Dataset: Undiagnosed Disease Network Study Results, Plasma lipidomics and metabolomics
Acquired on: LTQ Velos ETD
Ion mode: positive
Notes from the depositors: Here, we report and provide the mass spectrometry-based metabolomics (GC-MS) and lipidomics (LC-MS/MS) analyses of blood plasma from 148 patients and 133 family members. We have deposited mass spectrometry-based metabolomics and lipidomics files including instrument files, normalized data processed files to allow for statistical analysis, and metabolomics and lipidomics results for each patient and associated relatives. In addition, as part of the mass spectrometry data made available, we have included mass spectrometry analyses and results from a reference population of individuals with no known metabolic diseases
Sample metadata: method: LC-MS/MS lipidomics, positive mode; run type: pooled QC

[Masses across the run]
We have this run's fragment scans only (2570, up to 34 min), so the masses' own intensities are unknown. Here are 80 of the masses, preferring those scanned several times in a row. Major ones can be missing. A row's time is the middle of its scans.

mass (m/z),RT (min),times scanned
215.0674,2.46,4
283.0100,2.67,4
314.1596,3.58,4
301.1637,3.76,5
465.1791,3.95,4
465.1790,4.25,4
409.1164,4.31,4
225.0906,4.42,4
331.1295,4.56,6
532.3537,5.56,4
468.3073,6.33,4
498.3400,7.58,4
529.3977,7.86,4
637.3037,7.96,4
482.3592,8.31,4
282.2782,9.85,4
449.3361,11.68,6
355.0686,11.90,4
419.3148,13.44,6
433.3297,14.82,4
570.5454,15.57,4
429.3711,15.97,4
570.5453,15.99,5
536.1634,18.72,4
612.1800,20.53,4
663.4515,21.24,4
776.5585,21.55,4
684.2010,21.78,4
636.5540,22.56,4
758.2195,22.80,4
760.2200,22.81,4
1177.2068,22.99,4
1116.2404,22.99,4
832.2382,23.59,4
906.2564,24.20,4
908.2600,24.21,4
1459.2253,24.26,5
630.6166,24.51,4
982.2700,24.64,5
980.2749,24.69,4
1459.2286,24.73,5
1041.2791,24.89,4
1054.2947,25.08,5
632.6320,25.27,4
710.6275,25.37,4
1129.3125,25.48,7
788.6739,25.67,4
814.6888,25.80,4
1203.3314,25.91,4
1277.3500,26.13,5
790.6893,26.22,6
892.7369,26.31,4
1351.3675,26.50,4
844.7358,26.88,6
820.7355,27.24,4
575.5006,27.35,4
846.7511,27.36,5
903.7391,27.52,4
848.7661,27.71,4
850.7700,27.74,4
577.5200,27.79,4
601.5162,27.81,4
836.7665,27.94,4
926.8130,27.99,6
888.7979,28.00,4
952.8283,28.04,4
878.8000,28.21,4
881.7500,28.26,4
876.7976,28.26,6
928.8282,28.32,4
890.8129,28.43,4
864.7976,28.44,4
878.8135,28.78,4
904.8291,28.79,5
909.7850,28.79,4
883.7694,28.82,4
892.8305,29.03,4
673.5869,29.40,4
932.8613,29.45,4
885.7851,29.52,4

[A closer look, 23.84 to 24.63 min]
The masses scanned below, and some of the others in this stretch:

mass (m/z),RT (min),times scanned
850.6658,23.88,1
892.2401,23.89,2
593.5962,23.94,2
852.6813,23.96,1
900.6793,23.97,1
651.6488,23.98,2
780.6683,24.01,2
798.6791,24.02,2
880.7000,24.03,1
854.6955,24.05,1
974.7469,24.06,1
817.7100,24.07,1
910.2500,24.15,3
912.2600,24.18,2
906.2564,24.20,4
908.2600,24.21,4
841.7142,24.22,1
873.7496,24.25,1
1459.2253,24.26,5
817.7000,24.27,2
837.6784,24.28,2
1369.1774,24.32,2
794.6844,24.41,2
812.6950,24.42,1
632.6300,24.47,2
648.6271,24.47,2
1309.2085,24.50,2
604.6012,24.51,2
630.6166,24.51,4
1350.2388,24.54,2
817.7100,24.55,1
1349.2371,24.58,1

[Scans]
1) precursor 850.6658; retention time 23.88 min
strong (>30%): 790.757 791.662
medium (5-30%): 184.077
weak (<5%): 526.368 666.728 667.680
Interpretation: Tentative composition C50H93NO7P+. A better scan would help confirm this.

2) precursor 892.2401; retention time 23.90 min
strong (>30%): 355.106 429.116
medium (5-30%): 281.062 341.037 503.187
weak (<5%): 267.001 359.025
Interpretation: Likely siloxane background ion. A better scan would help confirm this.

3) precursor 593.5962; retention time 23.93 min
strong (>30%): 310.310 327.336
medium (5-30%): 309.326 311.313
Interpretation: Likely CCCCCCCCCCCCCCCCCC(=O)NCCNC(=O)CCCCCCCCCCCCCCCCC or a close isomer (C38H76N2O2, [M+H]+).
Assigned peaks:
- 327.336 C20H43N2O+
- 310.310 C20H40NO+
- 309.326 C20H41N2+

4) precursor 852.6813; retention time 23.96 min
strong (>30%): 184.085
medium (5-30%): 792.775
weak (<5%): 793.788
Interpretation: Tentative composition C50H95NO7P+. A better scan would help confirm this.

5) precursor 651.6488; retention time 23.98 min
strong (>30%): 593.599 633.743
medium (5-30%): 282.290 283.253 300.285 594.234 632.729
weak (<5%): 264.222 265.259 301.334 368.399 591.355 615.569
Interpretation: Likely inorganic or metal-containing ion. A better scan would help confirm this.

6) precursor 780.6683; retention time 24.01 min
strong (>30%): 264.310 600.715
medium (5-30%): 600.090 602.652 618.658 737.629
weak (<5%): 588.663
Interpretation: Tentative composition C47H90NO7+. A better scan would help confirm this. Some main peaks are unassigned, so the spectrum may be mixed.

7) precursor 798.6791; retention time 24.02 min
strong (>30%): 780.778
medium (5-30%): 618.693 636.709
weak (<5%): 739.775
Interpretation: Tentative composition C47H92NO8+. Some main peaks are unassigned, so the spectrum may be mixed.

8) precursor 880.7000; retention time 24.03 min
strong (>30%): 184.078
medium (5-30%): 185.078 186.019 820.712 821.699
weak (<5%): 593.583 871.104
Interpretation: Tentative composition C52H97NO7P+. The selected precursor is its M+2 isotope peak.

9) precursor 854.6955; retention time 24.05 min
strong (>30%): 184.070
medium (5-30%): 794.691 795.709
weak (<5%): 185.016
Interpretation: Tentative composition C50H97NO7P+. A better scan would help confirm this.

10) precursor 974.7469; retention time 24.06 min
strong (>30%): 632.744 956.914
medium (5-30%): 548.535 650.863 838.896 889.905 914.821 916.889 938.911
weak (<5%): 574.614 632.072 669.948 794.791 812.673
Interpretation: Tentative composition C54H104NO13+. A better scan would help confirm this.

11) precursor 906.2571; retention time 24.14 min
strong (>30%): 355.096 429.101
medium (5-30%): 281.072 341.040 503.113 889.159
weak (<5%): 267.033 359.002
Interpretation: Likely siloxane background ion. A better scan would help confirm this.

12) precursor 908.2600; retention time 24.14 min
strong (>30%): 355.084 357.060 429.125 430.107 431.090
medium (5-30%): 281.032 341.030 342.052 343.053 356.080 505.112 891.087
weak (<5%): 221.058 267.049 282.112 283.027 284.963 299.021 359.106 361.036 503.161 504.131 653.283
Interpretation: Likely siloxane background ion. A better scan would help confirm this.

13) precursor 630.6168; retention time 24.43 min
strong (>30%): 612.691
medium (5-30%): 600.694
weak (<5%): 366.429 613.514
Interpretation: Likely inorganic or metal-containing ion.

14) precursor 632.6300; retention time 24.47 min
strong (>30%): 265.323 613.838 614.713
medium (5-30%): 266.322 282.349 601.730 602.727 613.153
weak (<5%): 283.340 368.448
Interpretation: The ion is C42H82NO2+. A better scan would help confirm this. Some main peaks are unassigned, so the spectrum may be mixed.

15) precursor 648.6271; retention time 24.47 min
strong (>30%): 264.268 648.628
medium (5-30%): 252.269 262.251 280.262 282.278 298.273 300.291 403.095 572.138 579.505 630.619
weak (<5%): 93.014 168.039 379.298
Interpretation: Fragments are those of a ceramide. Mass fits Cer 18:1;O2/24:1, C42H81NO3, as [M+H]+. Double-bond positions are not determined.
Assigned peaks:
- 648.628 precursor
- 630.619 C42H80NO2+
- 298.273 C18H36NO2+
- 282.278 C18H36NO+
- 280.262 C18H34NO+
- 264.268 C18H34N+
- 262.251 C18H32N+
- 252.269 C17H34N+

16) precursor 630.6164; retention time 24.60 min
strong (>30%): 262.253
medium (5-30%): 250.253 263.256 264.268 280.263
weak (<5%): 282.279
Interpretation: Comes out with scan 15, and together they fit one molecule, C42H81NO3, as [M+H]+ there and [M+H-H2O]+ here. A weak lead: Cer 42:2;O2, C42H81NO3, [M+H-H2O]+.
Assigned peaks:
- 280.263 C18H34NO+
- 264.268 C18H34N+
- 262.253 C18H32N+
- 250.253 C17H32N+

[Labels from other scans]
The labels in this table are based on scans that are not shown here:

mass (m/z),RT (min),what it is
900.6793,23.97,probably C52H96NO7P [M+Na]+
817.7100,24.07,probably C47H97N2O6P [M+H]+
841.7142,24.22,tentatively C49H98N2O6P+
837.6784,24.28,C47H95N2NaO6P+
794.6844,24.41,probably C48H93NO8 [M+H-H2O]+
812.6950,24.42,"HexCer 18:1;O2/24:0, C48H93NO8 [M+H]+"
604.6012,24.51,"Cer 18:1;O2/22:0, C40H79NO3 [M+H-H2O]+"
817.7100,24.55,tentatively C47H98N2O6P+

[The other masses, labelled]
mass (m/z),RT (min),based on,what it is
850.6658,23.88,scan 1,tentatively C50H93NO7P+
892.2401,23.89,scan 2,probably a siloxane background ion
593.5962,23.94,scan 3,"likely CCCCCCCCCCCCCCCCCC(=O)NCCNC(=O)CCCCCCCCCCCCCCCCC or an isomer, C38H76N2O2 [M+H]+, usually a lab contaminant"
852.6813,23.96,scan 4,tentatively C50H95NO7P+
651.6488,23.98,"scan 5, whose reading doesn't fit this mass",unlabelled
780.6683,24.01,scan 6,tentatively C47H90NO7+ (the spectrum may be mixed)
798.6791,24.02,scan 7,tentatively C47H92NO8+ (the spectrum may be mixed)
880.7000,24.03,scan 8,perhaps an isotope peak of C52H97NO7P+
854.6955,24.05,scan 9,tentatively C50H97NO7P+
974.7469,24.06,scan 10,tentatively C54H104NO13+
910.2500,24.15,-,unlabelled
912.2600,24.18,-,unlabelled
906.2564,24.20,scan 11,probably a siloxane background ion
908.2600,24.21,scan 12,probably a siloxane background ion
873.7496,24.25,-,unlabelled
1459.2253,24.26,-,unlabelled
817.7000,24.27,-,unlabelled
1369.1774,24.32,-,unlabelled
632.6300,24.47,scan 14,probably C42H82NO2+ (the spectrum may be mixed)
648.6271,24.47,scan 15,"Cer 18:1;O2/24:1, C42H81NO3 [M+H]+"
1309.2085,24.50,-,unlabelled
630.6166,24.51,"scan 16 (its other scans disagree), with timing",probably [M+H-H2O]+ of the molecule that gives 648.6271 (Cer 18:1;O2/24:1)
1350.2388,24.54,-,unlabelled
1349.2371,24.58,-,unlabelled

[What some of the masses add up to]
- At 24.47 min, 2 masses probably come from one molecule, Cer 18:1;O2/24:1 (C42H81NO3): 648.6271 [M+H]+ and 630.6166 [M+H-H2O]+.